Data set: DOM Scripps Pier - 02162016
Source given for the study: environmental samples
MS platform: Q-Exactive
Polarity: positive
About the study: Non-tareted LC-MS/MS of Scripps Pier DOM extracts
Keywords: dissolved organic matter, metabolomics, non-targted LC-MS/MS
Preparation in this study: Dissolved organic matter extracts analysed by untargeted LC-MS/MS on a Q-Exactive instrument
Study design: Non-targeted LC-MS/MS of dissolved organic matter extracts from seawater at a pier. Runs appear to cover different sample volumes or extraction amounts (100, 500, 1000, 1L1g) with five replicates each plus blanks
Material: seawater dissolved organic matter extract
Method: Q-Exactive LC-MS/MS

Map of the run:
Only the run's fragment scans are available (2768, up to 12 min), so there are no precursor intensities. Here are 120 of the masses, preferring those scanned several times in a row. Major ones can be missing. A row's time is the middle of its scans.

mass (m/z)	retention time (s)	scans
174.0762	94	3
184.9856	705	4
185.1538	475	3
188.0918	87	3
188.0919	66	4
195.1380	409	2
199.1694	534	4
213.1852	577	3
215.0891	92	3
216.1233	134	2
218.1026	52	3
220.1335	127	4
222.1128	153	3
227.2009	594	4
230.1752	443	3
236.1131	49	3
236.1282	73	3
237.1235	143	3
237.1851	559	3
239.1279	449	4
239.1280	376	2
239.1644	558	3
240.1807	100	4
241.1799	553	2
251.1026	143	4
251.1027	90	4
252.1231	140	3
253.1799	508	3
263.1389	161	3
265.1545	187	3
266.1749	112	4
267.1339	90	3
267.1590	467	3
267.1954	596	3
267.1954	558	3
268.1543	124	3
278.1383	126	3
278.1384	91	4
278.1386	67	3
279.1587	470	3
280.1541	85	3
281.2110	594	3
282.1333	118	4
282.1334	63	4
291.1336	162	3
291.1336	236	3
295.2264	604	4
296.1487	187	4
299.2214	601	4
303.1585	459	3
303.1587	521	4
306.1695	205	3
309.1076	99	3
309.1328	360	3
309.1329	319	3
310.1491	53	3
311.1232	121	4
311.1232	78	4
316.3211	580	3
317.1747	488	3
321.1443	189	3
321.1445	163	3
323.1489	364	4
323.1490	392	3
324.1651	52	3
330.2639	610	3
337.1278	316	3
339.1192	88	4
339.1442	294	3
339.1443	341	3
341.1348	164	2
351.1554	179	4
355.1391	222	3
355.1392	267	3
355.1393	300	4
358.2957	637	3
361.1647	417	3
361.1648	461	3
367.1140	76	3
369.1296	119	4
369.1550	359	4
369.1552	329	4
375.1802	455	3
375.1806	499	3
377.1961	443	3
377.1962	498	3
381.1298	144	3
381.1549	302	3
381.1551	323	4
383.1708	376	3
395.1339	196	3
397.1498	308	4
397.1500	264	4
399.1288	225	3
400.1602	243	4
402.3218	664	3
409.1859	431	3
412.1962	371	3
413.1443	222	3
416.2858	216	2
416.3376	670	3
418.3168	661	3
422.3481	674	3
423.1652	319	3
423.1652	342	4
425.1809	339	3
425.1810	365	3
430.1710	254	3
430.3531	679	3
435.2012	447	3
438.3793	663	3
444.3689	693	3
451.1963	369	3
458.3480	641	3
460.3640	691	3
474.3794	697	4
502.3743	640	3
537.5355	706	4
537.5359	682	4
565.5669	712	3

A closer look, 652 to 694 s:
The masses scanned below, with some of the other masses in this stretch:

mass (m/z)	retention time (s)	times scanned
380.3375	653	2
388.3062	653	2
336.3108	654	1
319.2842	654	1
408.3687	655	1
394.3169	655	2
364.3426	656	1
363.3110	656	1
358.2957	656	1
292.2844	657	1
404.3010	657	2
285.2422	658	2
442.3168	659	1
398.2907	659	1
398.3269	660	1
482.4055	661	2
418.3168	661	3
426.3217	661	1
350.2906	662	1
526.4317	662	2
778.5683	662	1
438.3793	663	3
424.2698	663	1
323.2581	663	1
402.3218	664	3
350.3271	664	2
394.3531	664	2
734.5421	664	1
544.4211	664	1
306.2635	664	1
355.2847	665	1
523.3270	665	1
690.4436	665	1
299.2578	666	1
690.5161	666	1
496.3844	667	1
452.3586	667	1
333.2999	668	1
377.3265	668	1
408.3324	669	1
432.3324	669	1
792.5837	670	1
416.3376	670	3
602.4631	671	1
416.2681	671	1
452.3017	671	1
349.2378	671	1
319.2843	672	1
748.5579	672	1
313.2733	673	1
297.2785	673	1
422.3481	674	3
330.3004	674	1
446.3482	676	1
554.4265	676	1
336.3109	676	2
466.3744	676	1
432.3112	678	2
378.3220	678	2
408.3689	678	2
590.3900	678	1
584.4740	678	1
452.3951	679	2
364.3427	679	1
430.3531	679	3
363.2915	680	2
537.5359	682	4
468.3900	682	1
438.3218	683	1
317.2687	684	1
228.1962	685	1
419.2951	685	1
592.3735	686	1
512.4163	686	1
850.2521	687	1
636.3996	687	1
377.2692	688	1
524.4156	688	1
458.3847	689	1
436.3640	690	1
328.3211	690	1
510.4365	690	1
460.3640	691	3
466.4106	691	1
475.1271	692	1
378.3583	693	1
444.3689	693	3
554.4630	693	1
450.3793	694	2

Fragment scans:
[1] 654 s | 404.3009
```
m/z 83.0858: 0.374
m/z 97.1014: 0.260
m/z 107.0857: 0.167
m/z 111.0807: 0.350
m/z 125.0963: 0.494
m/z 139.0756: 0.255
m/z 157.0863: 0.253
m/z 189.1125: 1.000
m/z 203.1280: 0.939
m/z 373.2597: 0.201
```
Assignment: Peaks explained: 203.1280 C10H19O4+, 189.1125 C9H17O4+, 125.0963 C8H13O+. Ion C21H42NO6+, likely [M+NH4]+ of C21H38O6; structure open.

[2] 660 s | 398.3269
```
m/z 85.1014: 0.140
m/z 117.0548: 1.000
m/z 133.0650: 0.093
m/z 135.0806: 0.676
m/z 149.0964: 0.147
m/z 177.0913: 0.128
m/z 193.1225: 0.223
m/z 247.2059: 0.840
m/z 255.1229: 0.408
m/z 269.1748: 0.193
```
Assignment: Assigned product ions: 269.1748 C15H25O4+, 193.1225 C12H17O2+, 149.0964 C10H13O+, 135.0806 C9H11O+, 117.0548 C5H9O3+, 85.1014 C6H13+. Ion C23H44NO4+, likely [M+NH4]+ of C23H40O4; structure open.

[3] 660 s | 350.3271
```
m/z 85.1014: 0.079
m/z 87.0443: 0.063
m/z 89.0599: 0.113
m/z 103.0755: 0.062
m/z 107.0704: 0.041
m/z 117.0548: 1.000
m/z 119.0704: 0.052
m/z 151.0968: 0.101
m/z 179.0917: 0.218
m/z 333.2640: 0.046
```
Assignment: Ion C19H44NO4+, likely [M+NH4]+ of C19H40O4; structure open. Class: Organooxygen compounds. This scan alone may not settle the call.
Chance of each structure for C19H40O4 [M+NH4]+: 2-[2-(2-tridecoxyethoxy)ethoxy]ethanol, CCCCCCCCCCCCCOCCOCCOCCO (0.39); something else (0.61)

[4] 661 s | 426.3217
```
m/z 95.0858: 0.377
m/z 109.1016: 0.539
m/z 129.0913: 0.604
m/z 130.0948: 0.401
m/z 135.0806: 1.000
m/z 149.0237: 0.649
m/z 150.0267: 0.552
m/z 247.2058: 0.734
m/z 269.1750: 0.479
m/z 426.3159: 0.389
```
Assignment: Assigned ions: 269.1750 C15H25O4+, 247.2058 C17H27O+, 149.0237 C8H5O3+, 135.0806 C9H11O+, 129.0913 C7H13O2+, 109.1016 C8H13+. Ion C24H44NO5+, likely [M+NH4]+ of C24H40O5; structure open.

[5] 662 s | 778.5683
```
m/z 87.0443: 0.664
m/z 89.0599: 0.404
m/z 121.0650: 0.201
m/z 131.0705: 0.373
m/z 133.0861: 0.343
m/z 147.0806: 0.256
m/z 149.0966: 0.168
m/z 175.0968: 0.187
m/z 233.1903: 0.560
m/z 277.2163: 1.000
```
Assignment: Assigned product ions: 277.2163 C18H29O2+, 233.1903 C16H25O+, 87.0443 C4H7O2+. Ion formula probably C41H80NO12+.

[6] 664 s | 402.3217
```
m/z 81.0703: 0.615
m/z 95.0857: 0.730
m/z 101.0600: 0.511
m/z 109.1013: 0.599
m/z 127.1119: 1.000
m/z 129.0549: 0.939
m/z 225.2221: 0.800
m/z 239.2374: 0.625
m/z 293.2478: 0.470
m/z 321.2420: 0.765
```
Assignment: Ion C22H44NO5+, likely [M+NH4]+ of C22H40O5; structure open.

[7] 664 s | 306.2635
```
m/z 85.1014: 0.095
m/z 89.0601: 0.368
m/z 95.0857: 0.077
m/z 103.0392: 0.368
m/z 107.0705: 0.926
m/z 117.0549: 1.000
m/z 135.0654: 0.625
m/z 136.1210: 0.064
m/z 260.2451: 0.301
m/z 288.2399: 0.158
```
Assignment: Assigned product ions: 135.0654 C5H11O4+, 117.0549 C5H9O3+, 107.0705 C4H11O3+. Ion C16H36NO4+, likely [M+NH4]+ of C16H32O4; structure open.

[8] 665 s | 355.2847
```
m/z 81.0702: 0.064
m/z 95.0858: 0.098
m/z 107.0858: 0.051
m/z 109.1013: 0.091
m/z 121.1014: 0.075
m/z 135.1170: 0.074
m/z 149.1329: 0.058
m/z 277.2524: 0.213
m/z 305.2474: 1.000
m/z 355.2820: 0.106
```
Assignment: Assigned product ions: 305.2474 C20H33O2+, 277.2524 C19H33O+, 95.0858 C7H11+. Ion C21H39O4+, likely [M+H]+ of C21H38O4; structure open.

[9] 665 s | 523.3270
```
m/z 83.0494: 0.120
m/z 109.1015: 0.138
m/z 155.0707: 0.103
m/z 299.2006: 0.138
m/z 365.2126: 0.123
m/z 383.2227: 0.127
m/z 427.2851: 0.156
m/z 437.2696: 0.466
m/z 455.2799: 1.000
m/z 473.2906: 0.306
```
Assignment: Assigned ions: 473.2906 C28H41O6+, 455.2799 C28H39O5+, 437.2696 C28H37O4+, 427.2851 C27H39O4+. Ion C29H47O8+, likely [M+H]+ of C29H46O8; structure open.

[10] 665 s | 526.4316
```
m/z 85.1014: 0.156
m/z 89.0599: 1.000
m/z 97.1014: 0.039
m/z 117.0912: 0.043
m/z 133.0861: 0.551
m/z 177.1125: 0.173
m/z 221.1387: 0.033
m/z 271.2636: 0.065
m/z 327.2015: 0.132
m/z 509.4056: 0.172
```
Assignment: Assigned product ions: 509.4056 C27H57O8+, 327.2015 C14H31O8+, 271.2636 C17H35O2+, 117.0912 C6H13O2+, 85.1014 C6H13+. Ion C27H60NO8+, likely [M+NH4]+ of C27H56O8; structure open. Class: Organooxygen compounds.
Chance of each structure for C27H56O8 [M+NH4]+: CCCCCCCCCCCCCOCCOCCOCCOCCOCCOCCOCCO (0.19); CCCCCCCCCCCC(C)OCCOCCOCCOCCOCCOCCOCCO (in silico) (0.10); something else (0.71)

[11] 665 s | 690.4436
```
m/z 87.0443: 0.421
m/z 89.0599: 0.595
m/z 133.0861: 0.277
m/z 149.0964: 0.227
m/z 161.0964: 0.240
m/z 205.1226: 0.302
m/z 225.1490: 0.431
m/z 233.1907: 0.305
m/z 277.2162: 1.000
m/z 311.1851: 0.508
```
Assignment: Tentative formulas, best first: C35H64NO12+, score 0.61. If right, neutral C35H60O12, [M+NH4]+. Assuming C35H64NO12+: assigned ions: 277.2162 C18H29O2+, 89.0599 C4H9O2+.

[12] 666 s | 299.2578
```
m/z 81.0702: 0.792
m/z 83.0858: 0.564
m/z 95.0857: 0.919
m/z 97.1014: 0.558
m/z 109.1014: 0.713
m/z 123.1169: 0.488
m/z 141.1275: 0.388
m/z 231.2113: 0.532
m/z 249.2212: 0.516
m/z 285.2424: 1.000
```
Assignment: Fragment formulas: 285.2424 C17H33O3+, 95.0857 C7H11+, 81.0702 C6H9+. Ion formula C18H35O3+; adduct and structure open.

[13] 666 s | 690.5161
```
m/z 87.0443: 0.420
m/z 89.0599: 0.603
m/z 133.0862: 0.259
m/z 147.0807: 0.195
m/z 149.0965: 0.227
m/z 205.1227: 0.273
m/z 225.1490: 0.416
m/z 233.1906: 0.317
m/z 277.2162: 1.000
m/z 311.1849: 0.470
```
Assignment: Assigned product ions: 311.1849 C17H27O5+, 277.2162 C18H29O2+. Ion C37H72NO10+, likely [M+NH4]+ of C37H68O10; structure open.

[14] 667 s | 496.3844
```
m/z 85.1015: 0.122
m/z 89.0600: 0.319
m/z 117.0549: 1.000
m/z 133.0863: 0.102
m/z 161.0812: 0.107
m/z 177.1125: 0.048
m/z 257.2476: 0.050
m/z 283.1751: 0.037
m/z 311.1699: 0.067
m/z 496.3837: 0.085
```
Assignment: Fragments: 311.1699 C13H27O8+, 161.0812 C7H13O4+, 133.0863 C6H13O3+, 117.0549 C5H9O3+, 89.0600 C4H9O2+, 85.1015 C6H13+. [M+NH4]+ of C25H50O8; probably CCCCCCCCCCCCOCCOCCOCCOCCOCCOCC(=O)OC or a near isomer. Class: Carboxylic acids and derivatives.

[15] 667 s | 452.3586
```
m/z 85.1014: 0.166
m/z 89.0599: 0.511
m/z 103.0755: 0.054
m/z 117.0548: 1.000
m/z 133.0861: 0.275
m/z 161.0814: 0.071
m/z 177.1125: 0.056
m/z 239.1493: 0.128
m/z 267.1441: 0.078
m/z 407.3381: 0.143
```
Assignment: Fragment formulas: 133.0861 C6H13O3+, 117.0548 C5H9O3+, 89.0599 C4H9O2+, 85.1014 C6H13+. [M+NH4]+ of C23H46O7; a weak lead is CCCCCCCCCCCCOCCOCCOCCOCCOCC(=O)OC or something close to it.

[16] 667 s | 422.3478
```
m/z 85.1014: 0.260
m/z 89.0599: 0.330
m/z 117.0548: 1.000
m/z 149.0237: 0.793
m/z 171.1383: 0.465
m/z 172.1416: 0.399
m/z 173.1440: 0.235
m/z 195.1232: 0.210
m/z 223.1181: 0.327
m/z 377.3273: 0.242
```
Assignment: Assigned product ions: 223.1181 C9H19O6+, 171.1383 C10H19O2+, 117.0548 C5H9O3+. Ion C22H48NO6+, likely [M+NH4]+ of C22H44O6; structure open.

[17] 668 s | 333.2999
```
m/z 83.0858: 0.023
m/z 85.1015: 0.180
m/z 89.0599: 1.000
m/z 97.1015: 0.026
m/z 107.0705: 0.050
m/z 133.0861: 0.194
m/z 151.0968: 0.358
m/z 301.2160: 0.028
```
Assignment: Comes out with scan 3, and together they fit one molecule, C19H40O4, as [M+NH4]+ there and [M+H]+ here. Assigned product ions: 151.0968 C6H15O4+, 85.1015 C6H13+. [M+H]+ of C19H40O4; a weak lead is 2-[2-(2-tridecoxyethoxy)ethoxy]ethanol, CCCCCCCCCCCCCOCCOCCOCCO or something close to it.

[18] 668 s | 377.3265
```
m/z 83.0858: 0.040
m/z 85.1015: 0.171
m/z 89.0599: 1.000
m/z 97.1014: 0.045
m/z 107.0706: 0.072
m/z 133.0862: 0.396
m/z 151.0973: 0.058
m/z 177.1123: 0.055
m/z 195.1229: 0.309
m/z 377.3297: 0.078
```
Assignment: Fragment formulas: 195.1229 C8H19O5+, 107.0706 C4H11O3+, 85.1015 C6H13+. [M+H]+ of C21H44O5; a weak lead is 2-[2-[2-(2-tridecoxyethoxy)ethoxy]ethoxy]ethanol, CCCCCCCCCCCCCOCCOCCOCCOCCO or something close to it. Class: Organooxygen compounds.

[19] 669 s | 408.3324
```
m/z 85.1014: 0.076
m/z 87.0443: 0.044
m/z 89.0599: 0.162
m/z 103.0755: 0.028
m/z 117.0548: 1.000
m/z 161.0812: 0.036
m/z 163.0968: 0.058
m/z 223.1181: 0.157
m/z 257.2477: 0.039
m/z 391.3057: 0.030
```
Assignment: Fragment formulas: 223.1181 C9H19O6+, 117.0548 C5H9O3+, 85.1014 C6H13+. [M+NH4]+ of C21H42O6; probably methyl 2-[2-[2-(2-dodecoxyethoxy)ethoxy]ethoxy]acetate, CCCCCCCCCCCCOCCOCCOCCOCC(=O)OC or a near isomer.

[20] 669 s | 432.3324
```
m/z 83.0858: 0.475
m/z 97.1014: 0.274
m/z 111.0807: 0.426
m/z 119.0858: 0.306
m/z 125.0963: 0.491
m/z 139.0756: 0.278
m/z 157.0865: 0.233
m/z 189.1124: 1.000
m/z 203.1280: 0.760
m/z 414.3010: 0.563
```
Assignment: Assigned ions: 203.1280 C10H19O4+, 189.1124 C9H17O4+. Ion C23H46NO6+, likely [M+NH4]+ of C23H42O6; structure open.

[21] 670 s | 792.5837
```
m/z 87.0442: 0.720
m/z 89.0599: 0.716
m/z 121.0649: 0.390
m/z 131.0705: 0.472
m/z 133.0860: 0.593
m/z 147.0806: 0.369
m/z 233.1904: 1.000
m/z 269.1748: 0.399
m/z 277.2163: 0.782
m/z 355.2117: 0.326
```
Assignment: Assigned product ions: 277.2163 C18H29O2+, 233.1904 C16H25O+, 131.0705 C6H11O3+, 87.0442 C4H7O2+. Ion C42H82NO12+, likely [M+NH4]+ of C42H78O12; structure open.

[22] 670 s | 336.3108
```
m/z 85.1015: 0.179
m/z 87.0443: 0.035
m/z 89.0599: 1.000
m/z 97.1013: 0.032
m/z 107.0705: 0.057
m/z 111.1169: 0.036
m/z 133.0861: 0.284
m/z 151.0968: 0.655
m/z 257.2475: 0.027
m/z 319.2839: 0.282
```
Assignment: Assigned ions: 319.2839 C18H39O4+, 151.0968 C6H15O4+. [M+NH4]+ of C18H38O4; probably Triethylene Glycol Monododecyl Ether, CCCCCCCCCCCCOCCOCCOCCO or a near isomer.

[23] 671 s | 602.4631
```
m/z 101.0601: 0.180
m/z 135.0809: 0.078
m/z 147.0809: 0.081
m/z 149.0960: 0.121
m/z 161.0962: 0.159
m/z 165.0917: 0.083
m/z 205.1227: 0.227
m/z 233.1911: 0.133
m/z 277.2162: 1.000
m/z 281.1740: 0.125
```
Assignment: Fragments: 277.2162 C18H29O2+, 205.1227 C13H17O2+. Ion formula probably C33H64NO8+.

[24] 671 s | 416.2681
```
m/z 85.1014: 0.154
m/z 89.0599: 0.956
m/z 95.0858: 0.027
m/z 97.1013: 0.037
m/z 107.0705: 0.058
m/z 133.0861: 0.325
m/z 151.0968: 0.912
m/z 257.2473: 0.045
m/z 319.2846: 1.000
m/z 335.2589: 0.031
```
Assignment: Assigned product ions: 319.2846 C18H39O4+, 89.0599 C4H9O2+. [M+NH4]+ of C18H38O7S; a weak lead is 2-[2-(2-dodecoxyethoxy)ethoxy]ethyl hydrogen sulfate, CCCCCCCCCCCCOCCOCCOCCOS(=O)(=O)O or something close to it.

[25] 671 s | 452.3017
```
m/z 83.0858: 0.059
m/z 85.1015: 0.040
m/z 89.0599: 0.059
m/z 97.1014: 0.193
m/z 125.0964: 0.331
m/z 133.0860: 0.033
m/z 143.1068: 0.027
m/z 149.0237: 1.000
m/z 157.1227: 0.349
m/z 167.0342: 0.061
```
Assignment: Peaks explained: 167.0342 C8H7O4+, 157.1227 C9H17O2+, 149.0237 C8H5O3+, 125.0964 C8H13O+, 97.1014 C7H13+, 83.0858 C6H11+. Ion C25H42NO6+, likely [M+NH4]+ of C25H38O6; structure open.

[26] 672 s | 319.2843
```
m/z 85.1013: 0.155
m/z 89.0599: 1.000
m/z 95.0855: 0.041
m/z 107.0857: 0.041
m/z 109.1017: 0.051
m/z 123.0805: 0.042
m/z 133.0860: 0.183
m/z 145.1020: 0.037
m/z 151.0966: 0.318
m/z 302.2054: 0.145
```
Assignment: Appears at about the same time as scan 22, and the two masses fit one molecule, C18H38O4, as [M+NH4]+ there and [M+H]+ here. Peaks explained: 151.0966 C6H15O4+, 123.0805 C8H11O+, 109.1017 C8H13+, 85.1013 C6H13+. [M+H]+ of C18H38O4; probably Triethylene Glycol Monododecyl Ether, CCCCCCCCCCCCOCCOCCOCCO or a near isomer. Class: Organooxygen compounds.

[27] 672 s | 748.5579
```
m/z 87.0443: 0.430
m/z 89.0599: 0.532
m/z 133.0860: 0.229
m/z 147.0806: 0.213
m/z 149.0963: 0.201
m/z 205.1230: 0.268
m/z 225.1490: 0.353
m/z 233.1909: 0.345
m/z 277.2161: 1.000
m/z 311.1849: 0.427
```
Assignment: Assigned product ions: 311.1849 C17H27O5+, 277.2161 C18H29O2+, 233.1909 C16H25O+, 225.1490 C13H21O3+, 205.1230 C13H17O2+, 87.0443 C4H7O2+. Ion C40H78NO11+, likely [M+NH4]+ of C40H74O11; structure open.

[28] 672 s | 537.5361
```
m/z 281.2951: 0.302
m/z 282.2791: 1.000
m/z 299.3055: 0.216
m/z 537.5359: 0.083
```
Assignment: [M+H]+ of C34H68N2O2; probably N-[2-(hexadecanoylamino)ethyl]hexadecanamide, CCCCCCCCCCCCCCCC(=O)NCCNC(=O)CCCCCCCCCCCCCCC or a near isomer.

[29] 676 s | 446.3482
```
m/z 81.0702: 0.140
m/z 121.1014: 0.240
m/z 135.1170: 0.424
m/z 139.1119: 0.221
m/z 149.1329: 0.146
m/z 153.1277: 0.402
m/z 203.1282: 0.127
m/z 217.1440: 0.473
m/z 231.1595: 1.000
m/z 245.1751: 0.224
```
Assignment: Fragment formulas: 231.1595 C12H23O4+, 217.1440 C11H21O4+, 153.1277 C10H17O+, 135.1170 C10H15+. Ion C24H48NO6+, likely [M+NH4]+ of C24H44O6; structure open.

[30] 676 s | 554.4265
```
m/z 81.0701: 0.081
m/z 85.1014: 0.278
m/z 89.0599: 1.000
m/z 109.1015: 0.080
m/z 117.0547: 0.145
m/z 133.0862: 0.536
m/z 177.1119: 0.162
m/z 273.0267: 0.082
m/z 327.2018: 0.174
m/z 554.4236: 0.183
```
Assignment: Ion C28H60NO9+, likely [M+NH4]+ of C28H56O9; structure open.
Chance of each structure for C28H56O9 [M+NH4]+: CCCCCCCCCCCCCOCCOCCOCCOCCOCCOCCOCCOC=O (in silico) (0.14); something else (0.86)

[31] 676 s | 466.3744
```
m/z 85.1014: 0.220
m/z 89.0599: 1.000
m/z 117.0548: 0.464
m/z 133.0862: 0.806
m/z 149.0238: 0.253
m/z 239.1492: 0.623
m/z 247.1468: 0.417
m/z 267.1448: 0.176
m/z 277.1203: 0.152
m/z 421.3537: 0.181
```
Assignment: Peaks explained: 421.3537 C23H49O6+, 267.1448 C11H23O7+, 239.1492 C10H23O6+, 117.0548 C5H9O3+, 85.1014 C6H13+. Ion C24H52NO7+, likely [M+NH4]+ of C24H48O7; structure open.

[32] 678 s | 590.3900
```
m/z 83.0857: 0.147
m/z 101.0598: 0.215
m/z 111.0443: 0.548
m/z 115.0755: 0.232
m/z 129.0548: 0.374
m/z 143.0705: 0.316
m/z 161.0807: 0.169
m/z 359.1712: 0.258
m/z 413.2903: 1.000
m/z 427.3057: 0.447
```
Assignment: Fragments: 413.2903 C23H41O6+, 111.0443 C6H7O2+. Ion formula probably C30H56NO10+.

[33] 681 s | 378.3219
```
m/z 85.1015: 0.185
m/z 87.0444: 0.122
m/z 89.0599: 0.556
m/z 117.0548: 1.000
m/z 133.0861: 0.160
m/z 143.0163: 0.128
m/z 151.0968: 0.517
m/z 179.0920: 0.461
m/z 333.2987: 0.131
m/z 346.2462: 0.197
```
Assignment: Ion C20H44NO5+, likely [M+NH4]+ of C20H40O5; structure open.

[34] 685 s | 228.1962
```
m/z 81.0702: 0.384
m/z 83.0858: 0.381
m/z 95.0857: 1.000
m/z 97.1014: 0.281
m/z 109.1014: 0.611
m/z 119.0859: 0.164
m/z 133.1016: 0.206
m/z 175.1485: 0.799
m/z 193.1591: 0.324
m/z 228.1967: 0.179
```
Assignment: Fragment formulas: 175.1485 C13H19+, 109.1014 C8H13+, 95.0857 C7H11+. Ion formula C13H26NO2+; adduct and structure open.

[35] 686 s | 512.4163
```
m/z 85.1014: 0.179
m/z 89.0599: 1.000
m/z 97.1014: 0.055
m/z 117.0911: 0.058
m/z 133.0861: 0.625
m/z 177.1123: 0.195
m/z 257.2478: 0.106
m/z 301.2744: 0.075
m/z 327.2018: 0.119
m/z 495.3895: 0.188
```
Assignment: Assigned product ions: 495.3895 C26H55O8+, 177.1123 C8H17O4+, 133.0861 C6H13O3+, 89.0599 C4H9O2+. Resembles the [M+NH4]+ spectrum of Polidocanol (CCCCCCCCCCCCOCCOCCOCCOCCOCCOCCOCCOCCOCCO, m/z 600.4681); the precursor differs by -C4H8O2. Likely C26H54O8, observed as [M+NH4]+. The scaffold is a hypothesis.

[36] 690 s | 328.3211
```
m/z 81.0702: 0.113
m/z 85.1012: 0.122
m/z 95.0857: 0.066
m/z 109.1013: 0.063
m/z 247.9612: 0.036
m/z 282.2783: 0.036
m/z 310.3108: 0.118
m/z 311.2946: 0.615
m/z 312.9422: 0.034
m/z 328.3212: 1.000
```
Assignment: Fragment formulas: 311.2946 C20H39O2+, 310.3108 C20H40NO+, 85.1012 C6H13+. [M+H]+ of C20H41NO2; probably NAE 18:0, CCCCCCCCCCCCCCCCCC(=O)NCCO or a near isomer.

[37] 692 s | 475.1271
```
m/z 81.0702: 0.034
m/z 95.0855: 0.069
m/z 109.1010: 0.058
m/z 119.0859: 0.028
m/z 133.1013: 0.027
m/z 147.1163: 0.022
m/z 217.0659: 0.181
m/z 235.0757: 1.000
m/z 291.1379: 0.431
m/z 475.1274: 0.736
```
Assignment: Low-mass fragments fit 109.1010 C8H13+, 95.0855 C7H11+.

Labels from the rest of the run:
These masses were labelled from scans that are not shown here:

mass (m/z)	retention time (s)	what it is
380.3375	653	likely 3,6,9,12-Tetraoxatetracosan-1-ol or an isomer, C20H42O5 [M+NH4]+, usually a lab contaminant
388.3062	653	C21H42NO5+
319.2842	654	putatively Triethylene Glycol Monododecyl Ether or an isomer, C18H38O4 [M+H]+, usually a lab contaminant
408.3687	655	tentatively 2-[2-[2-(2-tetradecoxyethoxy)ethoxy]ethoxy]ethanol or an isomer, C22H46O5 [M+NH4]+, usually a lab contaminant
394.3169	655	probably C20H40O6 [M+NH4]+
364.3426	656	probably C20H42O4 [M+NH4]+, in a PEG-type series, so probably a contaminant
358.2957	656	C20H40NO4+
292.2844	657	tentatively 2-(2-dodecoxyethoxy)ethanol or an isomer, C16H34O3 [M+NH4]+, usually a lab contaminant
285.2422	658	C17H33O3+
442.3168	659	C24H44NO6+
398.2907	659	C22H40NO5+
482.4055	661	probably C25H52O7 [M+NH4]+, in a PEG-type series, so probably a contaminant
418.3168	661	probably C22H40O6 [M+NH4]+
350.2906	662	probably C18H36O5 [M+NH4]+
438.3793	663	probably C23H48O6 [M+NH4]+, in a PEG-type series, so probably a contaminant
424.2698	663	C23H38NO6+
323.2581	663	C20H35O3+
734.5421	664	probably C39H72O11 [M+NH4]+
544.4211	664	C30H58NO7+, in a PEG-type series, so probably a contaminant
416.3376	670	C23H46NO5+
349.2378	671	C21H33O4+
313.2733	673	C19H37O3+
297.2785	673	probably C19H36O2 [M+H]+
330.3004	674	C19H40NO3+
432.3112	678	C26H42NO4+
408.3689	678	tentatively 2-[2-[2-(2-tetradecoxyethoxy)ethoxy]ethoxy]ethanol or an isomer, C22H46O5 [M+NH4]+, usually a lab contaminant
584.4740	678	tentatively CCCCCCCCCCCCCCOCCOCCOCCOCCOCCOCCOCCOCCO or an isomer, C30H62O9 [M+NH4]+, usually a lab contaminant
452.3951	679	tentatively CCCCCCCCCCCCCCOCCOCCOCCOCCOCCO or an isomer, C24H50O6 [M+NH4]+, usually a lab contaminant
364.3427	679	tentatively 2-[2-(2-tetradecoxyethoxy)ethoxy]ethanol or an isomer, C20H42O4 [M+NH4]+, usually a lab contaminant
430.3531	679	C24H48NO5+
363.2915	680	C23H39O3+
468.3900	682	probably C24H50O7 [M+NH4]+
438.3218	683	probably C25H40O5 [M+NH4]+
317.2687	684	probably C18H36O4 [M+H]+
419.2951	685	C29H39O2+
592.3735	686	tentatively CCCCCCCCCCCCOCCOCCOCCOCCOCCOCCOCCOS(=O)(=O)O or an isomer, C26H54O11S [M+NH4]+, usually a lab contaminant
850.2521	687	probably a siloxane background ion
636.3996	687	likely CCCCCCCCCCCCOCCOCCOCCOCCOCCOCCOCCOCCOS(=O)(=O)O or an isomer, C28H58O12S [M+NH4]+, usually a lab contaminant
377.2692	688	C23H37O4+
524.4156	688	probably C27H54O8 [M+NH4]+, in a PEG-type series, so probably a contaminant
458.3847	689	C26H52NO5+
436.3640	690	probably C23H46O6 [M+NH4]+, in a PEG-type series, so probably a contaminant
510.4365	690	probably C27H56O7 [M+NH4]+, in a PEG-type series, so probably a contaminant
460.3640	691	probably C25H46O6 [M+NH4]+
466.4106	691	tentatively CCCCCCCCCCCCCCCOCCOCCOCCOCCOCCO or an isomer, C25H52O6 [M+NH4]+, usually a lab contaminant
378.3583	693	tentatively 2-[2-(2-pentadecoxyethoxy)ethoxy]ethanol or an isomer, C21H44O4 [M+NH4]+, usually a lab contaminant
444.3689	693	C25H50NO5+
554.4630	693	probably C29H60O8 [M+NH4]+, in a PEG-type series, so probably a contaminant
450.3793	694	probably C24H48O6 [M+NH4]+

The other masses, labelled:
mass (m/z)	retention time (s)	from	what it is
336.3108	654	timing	probably [M+NH4]+ of the molecule that gives 319.2842 (putatively Triethylene Glycol Monododecyl Ether or an isomer), usually a lab contaminant
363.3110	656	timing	probably [M+H]+ of the molecule that gives 380.3375 (likely 3,6,9,12-Tetraoxatetracosan-1-ol or an isomer), usually a lab contaminant
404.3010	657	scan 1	probably C21H38O6 [M+NH4]+
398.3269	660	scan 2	probably C23H40O4 [M+NH4]+
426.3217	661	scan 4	probably C24H40O5 [M+NH4]+
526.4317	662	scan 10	probably C27H56O8 [M+NH4]+, in a PEG-type series, so probably a contaminant
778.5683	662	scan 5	tentatively C41H80NO12+
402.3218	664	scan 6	probably C22H40O5 [M+NH4]+
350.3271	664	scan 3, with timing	probably [M+NH4]+ of the molecule that gives 333.2999 (tentatively 2-[2-(2-tridecoxyethoxy)ethoxy]ethanol or an isomer), usually a lab contaminant
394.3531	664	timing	probably [M+NH4]+ of the molecule that gives 377.3265 (C21H44O5), usually a lab contaminant
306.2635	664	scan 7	probably C16H32O4 [M+NH4]+
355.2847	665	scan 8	probably C21H38O4 [M+H]+
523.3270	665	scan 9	probably C29H46O8 [M+H]+
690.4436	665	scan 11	not assigned
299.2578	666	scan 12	C18H35O3+
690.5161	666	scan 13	probably C37H68O10 [M+NH4]+
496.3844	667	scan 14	likely CCCCCCCCCCCCOCCOCCOCCOCCOCCOCC(=O)OC or an isomer, C25H50O8 [M+NH4]+, usually a lab contaminant
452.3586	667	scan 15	tentatively CCCCCCCCCCCCOCCOCCOCCOCCOCC(=O)OC or an isomer, C23H46O7 [M+NH4]+, usually a lab contaminant
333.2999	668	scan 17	tentatively 2-[2-(2-tridecoxyethoxy)ethoxy]ethanol or an isomer, C19H40O4 [M+H]+, usually a lab contaminant
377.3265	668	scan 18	tentatively 2-[2-[2-(2-tridecoxyethoxy)ethoxy]ethoxy]ethanol or an isomer, C21H44O5 [M+H]+, usually a lab contaminant
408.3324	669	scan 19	likely methyl 2-[2-[2-(2-dodecoxyethoxy)ethoxy]ethoxy]acetate or an isomer, C21H42O6 [M+NH4]+, usually a lab contaminant
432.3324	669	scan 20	probably C23H42O6 [M+NH4]+
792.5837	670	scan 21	probably C42H78O12 [M+NH4]+
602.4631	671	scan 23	tentatively C33H64NO8+
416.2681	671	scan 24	tentatively 2-[2-(2-dodecoxyethoxy)ethoxy]ethyl hydrogen sulfate or an isomer, C18H38O7S [M+NH4]+, usually a lab contaminant
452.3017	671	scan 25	probably C25H38O6 [M+NH4]+
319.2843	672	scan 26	likely Triethylene Glycol Monododecyl Ether or an isomer, C18H38O4 [M+H]+, usually a lab contaminant
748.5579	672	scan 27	probably C40H74O11 [M+NH4]+
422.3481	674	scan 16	probably C22H44O6 [M+NH4]+, in a PEG-type series, so probably a contaminant
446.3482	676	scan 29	probably C24H44O6 [M+NH4]+
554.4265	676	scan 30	probably C28H56O9 [M+NH4]+, in a PEG-type series, so probably a contaminant
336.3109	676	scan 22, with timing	probably [M+NH4]+ of the molecule that gives 319.2843 (likely Triethylene Glycol Monododecyl Ether or an isomer), usually a lab contaminant
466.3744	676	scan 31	probably C24H48O7 [M+NH4]+, in a PEG-type series, so probably a contaminant
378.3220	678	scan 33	probably C20H40O5 [M+NH4]+, in a PEG-type series, so probably a contaminant
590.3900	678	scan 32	tentatively C30H56NO10+
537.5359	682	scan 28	likely N-[2-(hexadecanoylamino)ethyl]hexadecanamide or an isomer, C34H68N2O2 [M+H]+, usually a lab contaminant
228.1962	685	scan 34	C13H26NO2+
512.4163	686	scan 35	probably C26H54O8 [M+NH4]+
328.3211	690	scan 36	likely NAE 18:0 or an isomer, C20H41NO2 [M+H]+
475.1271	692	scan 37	not assigned

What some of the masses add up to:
- At 653 s, 2 masses probably come from one molecule, likely 3,6,9,12-Tetraoxatetracosan-1-ol or an isomer (C20H42O5), usually a lab contaminant: 380.3375 [M+NH4]+ and 363.3110 [M+H]+.
- At 654 s, 2 masses probably come from one molecule, putatively Triethylene Glycol Monododecyl Ether or an isomer (C18H38O4), usually a lab contaminant: 319.2842 [M+H]+ and 336.3108 [M+NH4]+.
- At 668 s, 2 masses probably come from one molecule, tentatively 2-[2-(2-tridecoxyethoxy)ethoxy]ethanol or an isomer (C19H40O4), usually a lab contaminant: 333.2999 [M+H]+ and 350.3271 [M+NH4]+.
- At 668 s, 2 masses probably come from one molecule, tentatively 2-[2-[2-(2-tridecoxyethoxy)ethoxy]ethoxy]ethanol or an isomer (C21H44O5), usually a lab contaminant: 377.3265 [M+H]+ and 394.3531 [M+NH4]+.
- At 672 s, 2 masses probably come from one molecule, likely Triethylene Glycol Monododecyl Ether or an isomer (C18H38O4), usually a lab contaminant: 319.2843 [M+H]+ and 336.3109 [M+NH4]+.